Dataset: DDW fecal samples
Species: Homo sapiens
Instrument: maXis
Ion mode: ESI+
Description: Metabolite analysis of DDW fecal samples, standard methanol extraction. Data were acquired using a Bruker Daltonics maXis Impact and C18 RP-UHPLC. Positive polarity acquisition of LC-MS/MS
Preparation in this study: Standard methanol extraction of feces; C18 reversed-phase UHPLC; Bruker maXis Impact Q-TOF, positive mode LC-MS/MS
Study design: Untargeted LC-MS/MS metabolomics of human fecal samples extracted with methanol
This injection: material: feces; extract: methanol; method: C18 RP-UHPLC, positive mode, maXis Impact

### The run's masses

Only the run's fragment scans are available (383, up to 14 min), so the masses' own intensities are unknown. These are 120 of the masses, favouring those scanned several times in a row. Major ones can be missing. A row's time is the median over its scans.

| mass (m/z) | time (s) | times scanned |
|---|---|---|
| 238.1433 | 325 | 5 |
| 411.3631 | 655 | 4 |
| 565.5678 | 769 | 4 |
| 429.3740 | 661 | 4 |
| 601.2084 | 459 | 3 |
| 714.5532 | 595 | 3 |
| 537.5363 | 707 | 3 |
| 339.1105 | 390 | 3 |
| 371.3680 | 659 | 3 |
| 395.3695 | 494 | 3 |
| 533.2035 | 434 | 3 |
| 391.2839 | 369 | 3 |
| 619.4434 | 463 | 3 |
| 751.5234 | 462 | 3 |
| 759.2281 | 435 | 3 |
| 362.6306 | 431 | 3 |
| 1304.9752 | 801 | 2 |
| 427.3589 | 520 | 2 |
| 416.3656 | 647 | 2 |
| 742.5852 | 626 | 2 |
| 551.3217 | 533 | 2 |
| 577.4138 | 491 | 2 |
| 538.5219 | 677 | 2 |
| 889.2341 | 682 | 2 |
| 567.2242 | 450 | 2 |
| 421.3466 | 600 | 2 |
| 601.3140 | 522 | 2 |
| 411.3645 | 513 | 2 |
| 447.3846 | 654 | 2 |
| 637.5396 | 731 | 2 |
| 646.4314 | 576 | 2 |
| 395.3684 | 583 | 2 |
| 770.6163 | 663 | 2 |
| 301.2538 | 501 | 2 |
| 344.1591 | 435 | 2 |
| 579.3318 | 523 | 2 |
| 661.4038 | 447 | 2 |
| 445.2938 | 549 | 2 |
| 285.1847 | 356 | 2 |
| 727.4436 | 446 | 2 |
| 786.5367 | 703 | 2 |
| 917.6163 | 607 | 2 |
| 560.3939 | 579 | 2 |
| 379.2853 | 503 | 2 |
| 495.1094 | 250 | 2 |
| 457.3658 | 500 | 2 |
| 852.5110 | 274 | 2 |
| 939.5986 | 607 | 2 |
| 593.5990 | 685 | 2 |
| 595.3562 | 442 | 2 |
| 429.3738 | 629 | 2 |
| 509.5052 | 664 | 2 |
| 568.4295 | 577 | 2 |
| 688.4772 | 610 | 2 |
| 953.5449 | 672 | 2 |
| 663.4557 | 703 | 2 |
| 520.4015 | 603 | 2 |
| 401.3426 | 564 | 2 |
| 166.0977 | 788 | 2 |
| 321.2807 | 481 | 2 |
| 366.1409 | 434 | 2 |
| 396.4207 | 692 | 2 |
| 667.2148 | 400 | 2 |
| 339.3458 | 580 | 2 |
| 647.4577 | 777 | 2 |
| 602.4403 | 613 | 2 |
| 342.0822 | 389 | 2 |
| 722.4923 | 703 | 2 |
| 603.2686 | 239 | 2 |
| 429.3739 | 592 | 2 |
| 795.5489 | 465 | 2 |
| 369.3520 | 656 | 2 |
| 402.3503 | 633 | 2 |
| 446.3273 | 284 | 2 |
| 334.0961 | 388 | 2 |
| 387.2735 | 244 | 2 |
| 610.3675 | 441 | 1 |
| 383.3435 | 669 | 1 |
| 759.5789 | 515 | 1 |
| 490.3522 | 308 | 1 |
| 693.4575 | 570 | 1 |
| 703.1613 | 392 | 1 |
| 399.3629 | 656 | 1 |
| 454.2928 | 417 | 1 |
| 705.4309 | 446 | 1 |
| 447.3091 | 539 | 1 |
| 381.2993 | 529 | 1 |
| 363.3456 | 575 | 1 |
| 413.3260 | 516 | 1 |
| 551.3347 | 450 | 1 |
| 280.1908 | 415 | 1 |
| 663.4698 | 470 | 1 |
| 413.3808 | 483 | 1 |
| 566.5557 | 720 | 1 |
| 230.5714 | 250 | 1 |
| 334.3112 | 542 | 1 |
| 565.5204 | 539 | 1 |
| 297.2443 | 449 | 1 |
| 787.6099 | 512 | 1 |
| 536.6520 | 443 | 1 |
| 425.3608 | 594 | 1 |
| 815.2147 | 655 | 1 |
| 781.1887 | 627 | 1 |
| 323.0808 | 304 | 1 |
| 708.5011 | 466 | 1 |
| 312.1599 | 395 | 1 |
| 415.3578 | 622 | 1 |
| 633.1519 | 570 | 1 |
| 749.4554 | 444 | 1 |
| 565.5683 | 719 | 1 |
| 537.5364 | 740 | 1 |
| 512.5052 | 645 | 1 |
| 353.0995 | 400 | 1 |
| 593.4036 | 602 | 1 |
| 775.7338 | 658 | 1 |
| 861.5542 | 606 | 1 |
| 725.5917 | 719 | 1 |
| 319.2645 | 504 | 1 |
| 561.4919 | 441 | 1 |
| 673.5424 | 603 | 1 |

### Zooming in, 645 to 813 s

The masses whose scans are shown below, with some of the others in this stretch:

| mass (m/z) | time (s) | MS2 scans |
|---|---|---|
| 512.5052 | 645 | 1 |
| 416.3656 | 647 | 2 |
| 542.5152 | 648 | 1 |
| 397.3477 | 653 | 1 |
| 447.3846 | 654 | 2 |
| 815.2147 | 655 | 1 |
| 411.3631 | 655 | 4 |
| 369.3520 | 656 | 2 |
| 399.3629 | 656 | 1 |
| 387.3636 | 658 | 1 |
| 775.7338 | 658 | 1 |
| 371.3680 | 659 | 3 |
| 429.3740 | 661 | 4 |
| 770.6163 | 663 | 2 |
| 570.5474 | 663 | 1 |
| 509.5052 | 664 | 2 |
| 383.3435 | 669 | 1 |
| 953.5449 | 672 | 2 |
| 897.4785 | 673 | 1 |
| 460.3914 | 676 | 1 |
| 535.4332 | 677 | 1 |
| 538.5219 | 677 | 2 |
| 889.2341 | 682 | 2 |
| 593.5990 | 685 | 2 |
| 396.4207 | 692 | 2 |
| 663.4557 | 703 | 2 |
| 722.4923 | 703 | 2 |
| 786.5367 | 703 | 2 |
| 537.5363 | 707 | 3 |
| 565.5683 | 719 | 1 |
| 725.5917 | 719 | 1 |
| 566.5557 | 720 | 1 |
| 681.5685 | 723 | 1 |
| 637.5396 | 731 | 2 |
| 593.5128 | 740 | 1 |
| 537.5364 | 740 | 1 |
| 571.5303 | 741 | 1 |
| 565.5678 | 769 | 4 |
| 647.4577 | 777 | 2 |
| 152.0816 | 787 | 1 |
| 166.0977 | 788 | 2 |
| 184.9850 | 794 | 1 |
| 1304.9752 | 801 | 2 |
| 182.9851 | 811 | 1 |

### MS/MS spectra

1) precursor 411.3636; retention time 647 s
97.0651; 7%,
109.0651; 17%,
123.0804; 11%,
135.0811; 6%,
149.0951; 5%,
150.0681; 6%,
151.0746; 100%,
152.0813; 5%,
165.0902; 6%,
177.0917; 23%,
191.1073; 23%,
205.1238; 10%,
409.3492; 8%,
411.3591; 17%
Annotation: Best ion formula, uncertain: C29H47O+. This scan alone may not settle the call. Much of the strong signal is not assigned to this ion.

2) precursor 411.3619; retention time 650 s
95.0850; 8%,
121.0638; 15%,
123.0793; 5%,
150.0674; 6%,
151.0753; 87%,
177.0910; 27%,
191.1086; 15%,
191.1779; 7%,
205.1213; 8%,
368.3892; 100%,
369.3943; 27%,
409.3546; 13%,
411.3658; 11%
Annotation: Best ion formula, uncertain: C29H47O+. This scan alone may not settle the call. Much of the strong signal is not assigned to this ion.

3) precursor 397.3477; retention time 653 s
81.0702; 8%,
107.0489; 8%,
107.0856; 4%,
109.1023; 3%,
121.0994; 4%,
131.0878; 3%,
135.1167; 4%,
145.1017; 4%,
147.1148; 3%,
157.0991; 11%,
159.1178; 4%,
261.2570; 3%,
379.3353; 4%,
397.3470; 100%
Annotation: Ion formula C28H45O+; adduct and structure open. Estimated probability 1.00. Likely class: Steroids and steroid derivatives.
Peaks: 81.0702 = C6H9+; 107.0489 = C7H7O+; 107.0856 = C8H11+; 109.1023 = C8H13+; 121.0994 = C9H13+; 135.1167 = C10H15+; 145.1017 = C11H13+; 147.1148 = C11H15+; 159.1178 = C12H15+; 261.2570 = C19H33+; 379.3353 = C28H43+; 397.3470 = precursor
Possible structures (probability): Vitamin D2, C=C1CCC(O)CC1=CC=C1CCCC2(C)C1CCC2C(C)C=CC(C)C(C)C as [M+H]+ 30%; CC(C)C(C)CCC(C)C1CCC2C3C=CC4=CC(O)=CCC4(C)C3CCC12C as [M+H]+ 10%; 7-Ketocampesterol, CC(C)C(C)CCC(C)C1CCC2C3C(=O)C=C4CC(O)CCC4(C)C3CCC12C as [M+H-H2O]+ 9%; C=C1C(=CC=C2CCCC3(C)C2CCC3C(C)CCC(C)C(C)C)CC(O)CC1O as [M+H-H2O]+ 8%; 6beta-Hydroxycampest-4-en-3-one, CC(C)C(C)CCC(C)C1CCC2C3CC(O)C4=CC(=O)CCC4(C)C3CCC12C as [M+H-H2O]+ 6%; other 37%

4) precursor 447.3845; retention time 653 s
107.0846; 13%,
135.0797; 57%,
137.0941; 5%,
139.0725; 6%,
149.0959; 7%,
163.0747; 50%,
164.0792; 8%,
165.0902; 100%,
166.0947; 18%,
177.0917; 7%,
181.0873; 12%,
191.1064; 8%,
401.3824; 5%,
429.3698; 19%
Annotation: Ion C29H51O3+, likely [M+H]+ of C29H50O3; structure open. Estimated probability 0.86. Likely class: Prenol lipids.
Peaks: 107.0846 = C8H11+; 135.0797 = C9H11O+; 137.0941 = C9H13O+; 149.0959 = C10H13O+; 163.0747 = C10H11O2+; 165.0902 = C10H13O2+; 177.0917 = C11H13O2+; 181.0873 = C10H13O3+; 191.1064 = C12H15O2+; 429.3698 = C29H49O2+
Possible structures for C29H50O3 [M+H]+ (probability): Tocopherylquinone, CC1=C(C)C(=O)C(CCC(C)(O)CCCC(C)CCCC(C)CCCC(C)C)=C(C)C1=O 50%; CC1=C(C)C(=O)C2(CCC(C)CCCC(C)CCCC(C)CCCC(C)C)OC2(C)C1=O 6%; CC1=C(C)C2=C(CCC(C)(CCCC(C)CCCC(C)CCCC(C)C)O2)C(C)(O)C1=O 6%; Cc1c(O)c(C)c2c(c1CO)OC(C)(CCCC(C)CCCC(C)CCCC(C)C)CC2 5%; CC1=C(C)C(C)(O)C(=O)C2=C1OC(C)(CCCC(C)CCCC(C)CCCC(C)C)CC2 4%; other 29%

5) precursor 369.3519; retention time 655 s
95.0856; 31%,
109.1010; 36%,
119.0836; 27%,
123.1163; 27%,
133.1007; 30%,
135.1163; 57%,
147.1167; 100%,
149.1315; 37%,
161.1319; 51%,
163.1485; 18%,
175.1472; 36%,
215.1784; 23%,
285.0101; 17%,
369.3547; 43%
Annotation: Ion formula C27H45+; adduct and structure open. Estimated probability 1.00. Likely class: Steroids and steroid derivatives.
Peaks: 95.0856 = C7H11+; 109.1010 = C8H13+; 119.0836 = C9H11+; 123.1163 = C9H15+; 133.1007 = C10H13+; 135.1163 = C10H15+; 147.1167 = C11H15+; 149.1315 = C11H17+; 161.1319 = C12H17+; 163.1485 = C12H19+; 175.1472 = C13H19+; 215.1784 = C16H23+; 369.3547 = precursor

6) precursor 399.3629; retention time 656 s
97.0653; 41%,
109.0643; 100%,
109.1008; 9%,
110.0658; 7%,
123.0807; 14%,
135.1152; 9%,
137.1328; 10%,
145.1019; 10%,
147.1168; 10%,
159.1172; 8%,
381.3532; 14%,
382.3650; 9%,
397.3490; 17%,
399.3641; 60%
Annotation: [M+H]+ of C28H46O; best candidate, uncertain: campest-4-en-3-one, CC(C)C(C)CCC(C)C1CCC2C3CCC4=CC(=O)CCC4(C)C3CCC12C. Estimated probability 0.67. Likely class: Steroids and steroid derivatives.
Peaks: 97.0653 = C6H9O+; 109.0643 = C7H9O+; 109.1008 = C8H13+; 123.0807 = C8H11O+; 135.1152 = C10H15+; 137.1328 = C10H17+; 145.1019 = C11H13+; 147.1168 = C11H15+; 159.1172 = C12H15+; 381.3532 = C28H45+; 399.3641 = precursor
Possible structures for C28H46O [M+H]+ (probability): campest-4-en-3-one, CC(C)C(C)CCC(C)C1CCC2C3CCC4=CC(=O)CCC4(C)C3CCC12C 67%; CCC(C)CCCC(C)C1CCC2C3CCC4=CC(=O)CCC4(C)C3CCC12C 3%; other 30%

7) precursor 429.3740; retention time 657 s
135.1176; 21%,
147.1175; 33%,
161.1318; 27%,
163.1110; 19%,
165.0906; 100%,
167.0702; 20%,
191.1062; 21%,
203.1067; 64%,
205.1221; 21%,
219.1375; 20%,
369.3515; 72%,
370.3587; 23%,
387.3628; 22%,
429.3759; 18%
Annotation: Best ion formula, uncertain: C29H49O2+. Estimated probability 0.64.
Peaks: 135.1176 = C10H15+; 147.1175 = C11H15+; 161.1318 = C12H17+; 163.1110 = C11H15O+; 165.0906 = C10H13O2+; 191.1062 = C12H15O2+; 203.1067 = C13H15O2+; 205.1221 = C13H17O2+; 219.1375 = C14H19O2+; 369.3515 = C27H45+; 387.3628 = C27H47O+; 429.3759 = precursor

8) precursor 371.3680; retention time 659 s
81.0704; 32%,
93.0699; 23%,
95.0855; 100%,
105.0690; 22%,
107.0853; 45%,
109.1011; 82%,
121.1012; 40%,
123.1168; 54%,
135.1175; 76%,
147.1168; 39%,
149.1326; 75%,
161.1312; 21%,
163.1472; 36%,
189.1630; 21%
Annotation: Ion formula C27H47+; adduct and structure open. Estimated probability 1.00.
Peaks: 81.0704 = C6H9+; 93.0699 = C7H9+; 95.0855 = C7H11+; 105.0690 = C8H9+; 107.0853 = C8H11+; 109.1011 = C8H13+; 121.1012 = C9H13+; 123.1168 = C9H15+; 135.1175 = C10H15+; 147.1168 = C11H15+; 149.1326 = C11H17+; 161.1312 = C12H17+; 163.1472 = C12H19+; 189.1630 = C14H21+

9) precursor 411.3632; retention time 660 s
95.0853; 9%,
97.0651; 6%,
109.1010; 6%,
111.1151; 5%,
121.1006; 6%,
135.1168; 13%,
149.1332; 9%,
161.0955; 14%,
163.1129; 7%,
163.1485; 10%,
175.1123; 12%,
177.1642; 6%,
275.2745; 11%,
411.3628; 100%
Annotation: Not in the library, but it fragments like a known compound (CC(C)CCCC(C)C1CCC2C3=CC=C4CC(=O)CCC4(C)C3CCC21C) offset by +28.0313 = +C2H4. That gives C29H46O ([M+H]+). The formula is firmer than the structure.
Peaks: 95.0853 = C7H11+; 97.0651 = C6H9O+; 109.1010 = C8H13+; 121.1006 = C9H13+; 135.1168 = C10H15+; 149.1332 = C11H17+; 161.0955 = C11H13O+; 163.1129 = C11H15O+; 163.1485 = C12H19+; 175.1123 = C12H15O+; 177.1642 = C13H21+; 275.2745 = C20H35+; 411.3628 = precursor

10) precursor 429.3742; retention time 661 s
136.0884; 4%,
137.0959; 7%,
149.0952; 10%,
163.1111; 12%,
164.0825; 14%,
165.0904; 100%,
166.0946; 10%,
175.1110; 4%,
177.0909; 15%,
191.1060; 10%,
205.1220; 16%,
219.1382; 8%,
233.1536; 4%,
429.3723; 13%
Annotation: Ion C29H49O2+, likely [M+H]+ of C29H48O2; structure open. Estimated probability 0.74. Likely class: Prenol lipids.
Peaks: 137.0959 = C9H13O+; 149.0952 = C10H13O+; 163.1111 = C11H15O+; 165.0904 = C10H13O2+; 177.0909 = C11H13O2+; 191.1060 = C12H15O2+; 205.1220 = C13H17O2+; 219.1382 = C14H19O2+; 233.1536 = C15H21O2+; 429.3723 = precursor

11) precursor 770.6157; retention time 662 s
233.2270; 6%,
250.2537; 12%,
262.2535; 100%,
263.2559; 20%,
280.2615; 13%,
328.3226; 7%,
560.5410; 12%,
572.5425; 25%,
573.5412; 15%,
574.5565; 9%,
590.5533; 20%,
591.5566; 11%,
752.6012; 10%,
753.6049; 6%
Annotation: [M+H]+ of HexCer 38:2;O3, C44H83NO9. Estimated probability 0.99.
Peaks: 233.2270 = C17H29+; 250.2537 = C17H32N+; 262.2535 = C18H32N+; 280.2615 = C18H34NO+; 328.3226 = C20H42NO2+; 560.5410 = C37H70NO2+; 572.5425 = C38H70NO2+; 574.5565 = C38H72NO2+; 590.5533 = C38H72NO3+; 752.6012 = C44H82NO8+

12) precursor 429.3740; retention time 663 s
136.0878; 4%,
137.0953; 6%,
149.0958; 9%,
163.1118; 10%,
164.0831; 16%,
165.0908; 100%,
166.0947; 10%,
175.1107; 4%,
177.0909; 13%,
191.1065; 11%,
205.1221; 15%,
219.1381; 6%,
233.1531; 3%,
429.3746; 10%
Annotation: Ion C29H49O2+, likely [M+H]+ of C29H48O2; structure open. Estimated probability 0.74. Likely class: Prenol lipids.
Peaks: 137.0953 = C9H13O+; 149.0958 = C10H13O+; 163.1118 = C11H15O+; 165.0908 = C10H13O2+; 177.0909 = C11H13O2+; 191.1065 = C12H15O2+; 205.1221 = C13H17O2+; 219.1381 = C14H19O2+; 429.3746 = precursor

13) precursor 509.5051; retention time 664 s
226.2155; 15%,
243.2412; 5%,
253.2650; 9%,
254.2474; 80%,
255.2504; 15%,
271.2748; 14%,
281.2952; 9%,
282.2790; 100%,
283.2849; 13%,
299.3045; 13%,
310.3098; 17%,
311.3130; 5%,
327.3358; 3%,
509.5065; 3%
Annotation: Tentatively N-[2-(tetradecanoylamino)ethyl]hexadecanamide, CCCCCCCCCCCCCCCC(=O)NCCNC(=O)CCCCCCCCCCCCC or a related isomer (C32H64N2O2, [M+H]+). Estimated probability 0.50. Likely class: Fatty Acyls.
Peaks: 226.2155 = C14H28NO+; 243.2412 = C14H31N2O+; 253.2650 = C16H33N2+; 254.2474 = C16H32NO+; 271.2748 = C16H35N2O+; 281.2952 = C18H37N2+; 282.2790 = C18H36NO+; 299.3045 = C18H39N2O+; 310.3098 = C20H40NO+; 509.5065 = precursor

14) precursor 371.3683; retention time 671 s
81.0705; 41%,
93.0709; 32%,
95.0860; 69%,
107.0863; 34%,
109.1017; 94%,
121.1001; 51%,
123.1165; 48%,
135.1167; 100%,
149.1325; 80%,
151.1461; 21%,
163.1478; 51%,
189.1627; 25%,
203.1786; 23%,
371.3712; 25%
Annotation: Ion formula C27H47+; adduct and structure open. Estimated probability 1.00. Likely class: Steroids and steroid derivatives.
Peaks: 81.0705 = C6H9+; 93.0709 = C7H9+; 95.0860 = C7H11+; 107.0863 = C8H11+; 109.1017 = C8H13+; 121.1001 = C9H13+; 123.1165 = C9H15+; 135.1167 = C10H15+; 149.1325 = C11H17+; 151.1461 = C11H19+; 163.1478 = C12H19+; 189.1627 = C14H21+; 203.1786 = C15H23+; 371.3712 = precursor

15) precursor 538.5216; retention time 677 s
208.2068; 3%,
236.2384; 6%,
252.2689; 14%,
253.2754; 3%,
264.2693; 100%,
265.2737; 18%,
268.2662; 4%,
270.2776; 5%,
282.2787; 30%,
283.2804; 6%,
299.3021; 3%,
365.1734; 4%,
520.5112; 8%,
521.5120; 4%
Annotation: [M+H]+ of Cer 18:1;O2/16:0, C34H67NO3 (rule-based lipid annotation).
Peaks: 236.2384 = C16H30N+; 252.2689 = C17H34N+; 264.2693 = C18H34N+; 270.2776 = C17H36NO+; 282.2787 = C18H36NO+; 520.5112 = C34H66NO2+

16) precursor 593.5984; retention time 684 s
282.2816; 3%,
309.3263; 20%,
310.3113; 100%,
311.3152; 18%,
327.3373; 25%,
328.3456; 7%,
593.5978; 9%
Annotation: [M+H]+ of C38H76N2O2; probably CCCCCCCCCCCCCCCCCC(=O)NCCNC(=O)CCCCCCCCCCCCCCCCC or a near isomer. Estimated probability 0.75. Likely class: Fatty Acyls.
Peaks: 309.3263 = C20H41N2+; 310.3113 = C20H40NO+; 327.3373 = C20H43N2O+; 593.5978 = precursor

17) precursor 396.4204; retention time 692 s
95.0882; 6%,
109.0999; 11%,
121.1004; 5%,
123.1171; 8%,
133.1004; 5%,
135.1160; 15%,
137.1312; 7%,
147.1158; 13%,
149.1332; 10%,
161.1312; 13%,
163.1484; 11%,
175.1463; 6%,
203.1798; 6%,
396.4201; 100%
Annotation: Formula candidates: C26H54NO+ 0.79. Top candidate: [M+H]+ of C26H53NO. Assuming C26H54NO+: fragment formulas: 163.1484 C12H19+, 149.1332 C11H17+, 137.1312 C10H17+, 135.1160 C10H15+, 123.1171 C9H15+, 121.1004 C9H13+, 109.0999 C8H13+.

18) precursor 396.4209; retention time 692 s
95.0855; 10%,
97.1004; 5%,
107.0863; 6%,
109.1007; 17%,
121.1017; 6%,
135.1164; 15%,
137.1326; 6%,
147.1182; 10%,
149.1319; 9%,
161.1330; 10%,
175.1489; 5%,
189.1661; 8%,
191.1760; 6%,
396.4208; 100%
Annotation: Formula candidates: C26H54NO+ 0.88. Top candidate: [M+H]+ of C26H53NO. Assuming C26H54NO+: assigned product ions: 149.1319 C11H17+, 137.1326 C10H17+, 135.1164 C10H15+, 121.1017 C9H13+, 109.1007 C8H13+, 107.0863 C8H11+, 97.1004 C7H13+, 95.0855 C7H11+.

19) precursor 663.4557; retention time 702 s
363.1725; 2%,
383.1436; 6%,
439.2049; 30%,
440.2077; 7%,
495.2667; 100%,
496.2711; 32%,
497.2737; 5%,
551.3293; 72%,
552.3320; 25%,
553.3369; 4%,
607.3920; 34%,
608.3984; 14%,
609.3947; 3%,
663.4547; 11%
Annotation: Putatively Tris(2,4-di-tert-butylphenyl)phosphate (C42H63O4P, [M+H]+): CC(C)(C)c1ccc(OP(=O)(Oc2ccc(C(C)(C)C)cc2C(C)(C)C)Oc2ccc(C(C)(C)C)cc2C(C)(C)C)c(C(C)(C)C)c1. (Organic acids and derivatives > Organic phosphoric acids and derivatives).
Peaks: 383.1436 = C22H24O4P+; 439.2049 = C26H32O4P+; 495.2667 = C30H40O4P+; 551.3293 = C34H48O4P+; 607.3920 = C38H56O4P+; 663.4547 = precursor

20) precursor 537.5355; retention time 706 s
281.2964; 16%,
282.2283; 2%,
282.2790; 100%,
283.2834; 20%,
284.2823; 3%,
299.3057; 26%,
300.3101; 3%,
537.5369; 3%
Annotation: Tentatively N-[2-(hexadecanoylamino)ethyl]hexadecanamide, CCCCCCCCCCCCCCCC(=O)NCCNC(=O)CCCCCCCCCCCCCCC or a related isomer (C34H68N2O2, [M+H]+). Estimated probability 0.68. Likely class: Fatty Acyls.
Peaks: 281.2964 = C18H37N2+; 282.2790 = C18H36NO+; 299.3057 = C18H39N2O+; 537.5369 = precursor

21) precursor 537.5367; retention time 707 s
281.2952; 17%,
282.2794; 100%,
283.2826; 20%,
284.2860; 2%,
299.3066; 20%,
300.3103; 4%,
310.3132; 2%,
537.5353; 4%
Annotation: Tentatively N-[2-(hexadecanoylamino)ethyl]hexadecanamide, CCCCCCCCCCCCCCCC(=O)NCCNC(=O)CCCCCCCCCCCCCCC or a related isomer (C34H68N2O2, [M+H]+). Estimated probability 0.68. Likely class: Fatty Acyls.
Peaks: 281.2952 = C18H37N2+; 282.2794 = C18H36NO+; 299.3066 = C18H39N2O+; 537.5353 = precursor

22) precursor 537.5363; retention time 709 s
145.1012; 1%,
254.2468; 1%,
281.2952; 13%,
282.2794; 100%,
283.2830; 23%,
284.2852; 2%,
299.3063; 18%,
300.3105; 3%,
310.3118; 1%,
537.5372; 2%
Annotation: Tentatively N-[2-(hexadecanoylamino)ethyl]hexadecanamide, CCCCCCCCCCCCCCCC(=O)NCCNC(=O)CCCCCCCCCCCCCCC or a related isomer (C34H68N2O2, [M+H]+). Estimated probability 0.68. Likely class: Fatty Acyls.
Peaks: 281.2952 = C18H37N2+; 282.2794 = C18H36NO+; 299.3063 = C18H39N2O+; 537.5372 = precursor

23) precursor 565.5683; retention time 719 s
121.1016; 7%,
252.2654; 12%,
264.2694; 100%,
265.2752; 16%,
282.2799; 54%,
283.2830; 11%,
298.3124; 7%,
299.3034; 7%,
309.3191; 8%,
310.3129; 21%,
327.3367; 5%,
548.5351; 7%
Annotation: Best ion formula, uncertain: C36H73N2O2+. Another ion of the same compound would help confirm this. Estimated probability 0.88.
Peaks: 121.1016 = C9H13+; 252.2654 = C17H34N+; 264.2694 = C18H34N+; 282.2799 = C18H36NO+; 298.3124 = C19H40NO+; 299.3034 = C18H39N2O+; 310.3129 = C20H40NO+; 327.3367 = C20H43N2O+; 548.5351 = C36H70NO2+

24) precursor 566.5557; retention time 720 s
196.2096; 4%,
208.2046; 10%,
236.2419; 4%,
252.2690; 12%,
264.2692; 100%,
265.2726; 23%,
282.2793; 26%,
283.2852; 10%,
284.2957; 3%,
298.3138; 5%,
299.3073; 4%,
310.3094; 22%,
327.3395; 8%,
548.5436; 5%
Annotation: A weak lead: Cer 36:1;O2, C36H71NO3, [M+H]+. Estimated probability 0.57.
Peaks: 208.2046 = C14H26N+; 252.2690 = C17H34N+; 264.2692 = C18H34N+; 282.2793 = C18H36NO+; 310.3094 = C20H40NO+; 548.5436 = C36H70NO2+

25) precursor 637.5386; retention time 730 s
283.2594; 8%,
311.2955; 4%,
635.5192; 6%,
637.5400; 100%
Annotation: Best ion formula, uncertain: C37H74NaO6+. Another ion of the same compound would help confirm this.

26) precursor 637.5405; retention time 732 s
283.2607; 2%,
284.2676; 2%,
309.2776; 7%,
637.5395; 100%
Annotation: Tentatively CCCCCCCCCCCCCCCC(=O)OCCOCCOCCOCCOCCCCCCCCCCCCC or a related isomer (C37H74O6, [M+Na]+). Another ion of the same compound would help confirm this. Estimated probability 0.67.
Peaks: 283.2607 = C18H35O2+; 637.5395 = precursor

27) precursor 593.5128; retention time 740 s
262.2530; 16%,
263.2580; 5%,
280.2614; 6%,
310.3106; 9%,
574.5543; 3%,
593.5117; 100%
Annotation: Ion formula C35H70NaO5+; adduct and structure open. Another ion of the same compound would help confirm this.

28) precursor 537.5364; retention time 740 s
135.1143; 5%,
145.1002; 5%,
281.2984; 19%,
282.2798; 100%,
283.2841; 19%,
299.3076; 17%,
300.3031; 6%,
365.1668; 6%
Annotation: Tentatively N-[2-(hexadecanoylamino)ethyl]hexadecanamide, CCCCCCCCCCCCCCCC(=O)NCCNC(=O)CCCCCCCCCCCCCCC or a related isomer (C34H68N2O2, [M+H]+). Estimated probability 0.68.
Peaks: 135.1143 = C5H15N2O2+; 145.1002 = C11H13+; 282.2798 = C18H36NO+; 299.3076 = C18H39N2O+

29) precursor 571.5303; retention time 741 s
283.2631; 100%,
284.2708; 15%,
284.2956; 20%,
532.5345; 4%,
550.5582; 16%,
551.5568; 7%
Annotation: Tentatively 2-[2-(2-tridecoxyethoxy)ethoxy]ethyl hexadecanoate, CCCCCCCCCCCCCCCC(=O)OCCOCCOCCOCCCCCCCCCCCCC or a related isomer (C35H70O5, [M+H]+). Estimated probability 0.70.
Peaks: 283.2631 = C18H35O2+

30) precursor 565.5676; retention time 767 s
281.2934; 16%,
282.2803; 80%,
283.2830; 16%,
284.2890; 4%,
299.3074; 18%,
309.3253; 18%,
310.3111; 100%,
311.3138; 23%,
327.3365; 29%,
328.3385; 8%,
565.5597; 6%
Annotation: [M+H]+ of C36H72N2O2; probably N-[2-(hexadecanoylamino)ethyl]octadecanamide, CCCCCCCCCCCCCCCCCC(=O)NCCNC(=O)CCCCCCCCCCCCCCC or a near isomer. Estimated probability 0.73. Likely class: Fatty Acyls.
Peaks: 281.2934 = C18H37N2+; 282.2803 = C18H36NO+; 299.3074 = C18H39N2O+; 309.3253 = C20H41N2+; 310.3111 = C20H40NO+; 327.3365 = C20H43N2O+; 565.5597 = precursor

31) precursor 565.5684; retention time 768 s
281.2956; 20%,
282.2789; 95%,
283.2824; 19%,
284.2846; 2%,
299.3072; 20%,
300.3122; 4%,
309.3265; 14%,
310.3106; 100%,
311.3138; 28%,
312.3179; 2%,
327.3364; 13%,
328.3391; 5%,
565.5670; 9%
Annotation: [M+H]+ of C36H72N2O2; probably N-[2-(hexadecanoylamino)ethyl]octadecanamide, CCCCCCCCCCCCCCCCCC(=O)NCCNC(=O)CCCCCCCCCCCCCCC or a near isomer. Estimated probability 0.73. Likely class: Fatty Acyls.
Peaks: 281.2956 = C18H37N2+; 282.2789 = C18H36NO+; 299.3072 = C18H39N2O+; 309.3265 = C20H41N2+; 310.3106 = C20H40NO+; 327.3364 = C20H43N2O+; 565.5670 = precursor

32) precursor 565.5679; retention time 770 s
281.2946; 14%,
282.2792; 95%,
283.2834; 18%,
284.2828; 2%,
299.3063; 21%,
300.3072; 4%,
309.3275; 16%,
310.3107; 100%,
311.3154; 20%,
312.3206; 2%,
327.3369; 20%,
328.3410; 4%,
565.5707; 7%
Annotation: [M+H]+ of C36H72N2O2; probably N-[2-(hexadecanoylamino)ethyl]octadecanamide, CCCCCCCCCCCCCCCCCC(=O)NCCNC(=O)CCCCCCCCCCCCCCC or a near isomer. Estimated probability 0.73. Likely class: Fatty Acyls.
Peaks: 281.2946 = C18H37N2+; 282.2792 = C18H36NO+; 299.3063 = C18H39N2O+; 309.3275 = C20H41N2+; 310.3107 = C20H40NO+; 327.3369 = C20H43N2O+; 565.5707 = precursor

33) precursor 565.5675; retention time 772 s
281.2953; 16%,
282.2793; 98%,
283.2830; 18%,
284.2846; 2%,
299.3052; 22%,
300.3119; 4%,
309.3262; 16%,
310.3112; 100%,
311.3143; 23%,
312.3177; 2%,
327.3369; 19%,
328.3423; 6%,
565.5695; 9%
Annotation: [M+H]+ of C36H72N2O2; probably N-[2-(hexadecanoylamino)ethyl]octadecanamide, CCCCCCCCCCCCCCCCCC(=O)NCCNC(=O)CCCCCCCCCCCCCCC or a near isomer. Estimated probability 0.73. Likely class: Fatty Acyls.
Peaks: 281.2953 = C18H37N2+; 282.2793 = C18H36NO+; 299.3052 = C18H39N2O+; 309.3262 = C20H41N2+; 310.3112 = C20H40NO+; 327.3369 = C20H43N2O+; 565.5695 = precursor

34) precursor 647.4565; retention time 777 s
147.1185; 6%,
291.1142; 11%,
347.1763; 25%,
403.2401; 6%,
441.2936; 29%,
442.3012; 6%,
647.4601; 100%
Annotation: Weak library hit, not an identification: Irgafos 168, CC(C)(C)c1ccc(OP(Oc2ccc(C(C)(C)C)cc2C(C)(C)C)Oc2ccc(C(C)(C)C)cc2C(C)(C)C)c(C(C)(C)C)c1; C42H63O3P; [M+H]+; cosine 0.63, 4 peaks.

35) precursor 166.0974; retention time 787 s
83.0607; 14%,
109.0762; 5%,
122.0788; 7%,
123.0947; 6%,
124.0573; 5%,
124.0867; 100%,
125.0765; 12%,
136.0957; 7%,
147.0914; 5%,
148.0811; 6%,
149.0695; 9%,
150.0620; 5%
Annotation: Ion C8H12N3O+, likely [M+H]+ of C8H11N3O; structure open. This scan alone may not settle the call. Estimated probability 0.90.
Peaks: 83.0607 = C4H7N2+; 109.0762 = C6H9N2+; 124.0867 = C6H10N3+; 149.0695 = C8H9N2O+

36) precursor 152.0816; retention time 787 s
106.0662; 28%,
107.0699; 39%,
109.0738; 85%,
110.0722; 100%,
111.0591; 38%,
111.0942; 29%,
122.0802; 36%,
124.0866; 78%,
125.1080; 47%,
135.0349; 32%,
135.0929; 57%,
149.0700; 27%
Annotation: Ion formula C7H10N3O+; adduct and structure open. This scan alone may not settle the call. Much of the strong signal is not assigned to this ion.

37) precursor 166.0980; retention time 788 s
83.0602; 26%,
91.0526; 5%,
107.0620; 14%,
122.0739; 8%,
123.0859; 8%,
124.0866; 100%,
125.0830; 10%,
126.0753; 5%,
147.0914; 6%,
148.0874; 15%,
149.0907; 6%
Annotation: Ion C8H12N3O+, likely [M+H]+ of C8H11N3O; structure open. Estimated probability 0.97.
Peaks: 83.0602 = C4H7N2+; 91.0526 = C7H7+; 107.0620 = C6H7N2+; 124.0866 = C6H10N3+; 148.0874 = C8H10N3+

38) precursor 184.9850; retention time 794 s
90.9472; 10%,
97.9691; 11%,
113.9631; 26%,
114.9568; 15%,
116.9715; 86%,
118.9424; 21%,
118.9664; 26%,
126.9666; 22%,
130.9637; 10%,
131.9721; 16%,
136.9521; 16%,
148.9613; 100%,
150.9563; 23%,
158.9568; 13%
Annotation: Likely inorganic or metal-containing ion. Estimated probability 0.80.

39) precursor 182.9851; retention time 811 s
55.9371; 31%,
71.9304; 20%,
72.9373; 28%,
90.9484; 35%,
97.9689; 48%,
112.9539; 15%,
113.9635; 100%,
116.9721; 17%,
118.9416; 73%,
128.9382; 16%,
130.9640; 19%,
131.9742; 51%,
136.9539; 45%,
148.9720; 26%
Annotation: Likely inorganic or metal-containing ion. Estimated probability 0.80.

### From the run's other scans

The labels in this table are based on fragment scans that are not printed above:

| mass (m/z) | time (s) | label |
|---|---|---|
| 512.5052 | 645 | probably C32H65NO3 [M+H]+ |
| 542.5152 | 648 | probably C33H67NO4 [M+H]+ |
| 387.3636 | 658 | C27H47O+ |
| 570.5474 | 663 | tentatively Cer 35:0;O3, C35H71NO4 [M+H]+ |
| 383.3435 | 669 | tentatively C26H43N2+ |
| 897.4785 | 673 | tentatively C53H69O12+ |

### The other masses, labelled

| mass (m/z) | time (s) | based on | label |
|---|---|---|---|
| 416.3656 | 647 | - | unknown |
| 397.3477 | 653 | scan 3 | C28H45O+ |
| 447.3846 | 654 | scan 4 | probably C29H50O3 [M+H]+ |
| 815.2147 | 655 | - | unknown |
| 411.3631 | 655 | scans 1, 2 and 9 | probably C29H46O [M+H]+ |
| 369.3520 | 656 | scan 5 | C27H45+ |
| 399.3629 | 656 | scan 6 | tentatively campest-4-en-3-one, C28H46O [M+H]+ |
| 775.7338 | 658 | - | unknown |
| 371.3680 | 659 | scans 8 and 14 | C27H47+ |
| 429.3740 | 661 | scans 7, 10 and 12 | probably C29H48O2 [M+H]+ |
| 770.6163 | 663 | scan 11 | HexCer 38:2;O3, C44H83NO9 [M+H]+ |
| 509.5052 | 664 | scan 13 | tentatively N-[2-(tetradecanoylamino)ethyl]hexadecanamide or an isomer, C32H64N2O2 [M+H]+, usually a lab contaminant |
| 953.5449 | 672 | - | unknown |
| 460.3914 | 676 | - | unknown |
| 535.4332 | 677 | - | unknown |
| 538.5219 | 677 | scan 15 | Cer 18:1;O2/16:0, C34H67NO3 [M+H]+ |
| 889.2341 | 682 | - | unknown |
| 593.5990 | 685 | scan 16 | likely CCCCCCCCCCCCCCCCCC(=O)NCCNC(=O)CCCCCCCCCCCCCCCCC or an isomer, C38H76N2O2 [M+H]+, usually a lab contaminant |
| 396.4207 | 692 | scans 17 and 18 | unknown |
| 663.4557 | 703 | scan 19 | putatively Tris(2,4-di-tert-butylphenyl)phosphate, C42H63O4P [M+H]+, usually a lab contaminant |
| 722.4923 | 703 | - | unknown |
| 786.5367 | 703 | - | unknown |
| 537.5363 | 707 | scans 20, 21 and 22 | tentatively N-[2-(hexadecanoylamino)ethyl]hexadecanamide or an isomer, C34H68N2O2 [M+H]+, usually a lab contaminant |
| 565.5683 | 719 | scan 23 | tentatively C36H73N2O2+ |
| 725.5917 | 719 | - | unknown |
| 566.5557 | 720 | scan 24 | tentatively Cer 36:1;O2, C36H71NO3 [M+H]+ |
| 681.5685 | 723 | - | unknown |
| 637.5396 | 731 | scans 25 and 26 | tentatively CCCCCCCCCCCCCCCC(=O)OCCOCCOCCOCCOCCCCCCCCCCCCC or an isomer, C37H74O6 [M+Na]+, usually a lab contaminant |
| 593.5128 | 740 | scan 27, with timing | probably [M+Na]+ of the molecule that gives 571.5303 (C35H70O5), usually a lab contaminant |
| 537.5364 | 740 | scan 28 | tentatively N-[2-(hexadecanoylamino)ethyl]hexadecanamide or an isomer, C34H68N2O2 [M+H]+, usually a lab contaminant |
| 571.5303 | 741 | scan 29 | tentatively 2-[2-(2-tridecoxyethoxy)ethoxy]ethyl hexadecanoate or an isomer, C35H70O5 [M+H]+, usually a lab contaminant |
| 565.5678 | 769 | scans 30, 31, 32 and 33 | likely N-[2-(hexadecanoylamino)ethyl]octadecanamide or an isomer, C36H72N2O2 [M+H]+, usually a lab contaminant |
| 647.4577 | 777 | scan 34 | unknown |
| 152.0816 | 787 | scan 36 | probably C7H10N3O+ (the spectrum may be mixed) |
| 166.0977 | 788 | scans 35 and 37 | probably C8H11N3O [M+H]+ |
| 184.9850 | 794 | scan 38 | probably an inorganic or metal-containing ion |
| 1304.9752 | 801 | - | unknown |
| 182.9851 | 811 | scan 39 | probably an inorganic or metal-containing ion |

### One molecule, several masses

- At 741 s, 2 masses probably come from one molecule, tentatively 2-[2-(2-tridecoxyethoxy)ethoxy]ethyl hexadecanoate or an isomer (C35H70O5), usually a lab contaminant: 571.5303 [M+H]+ and 593.5128 [M+Na]+.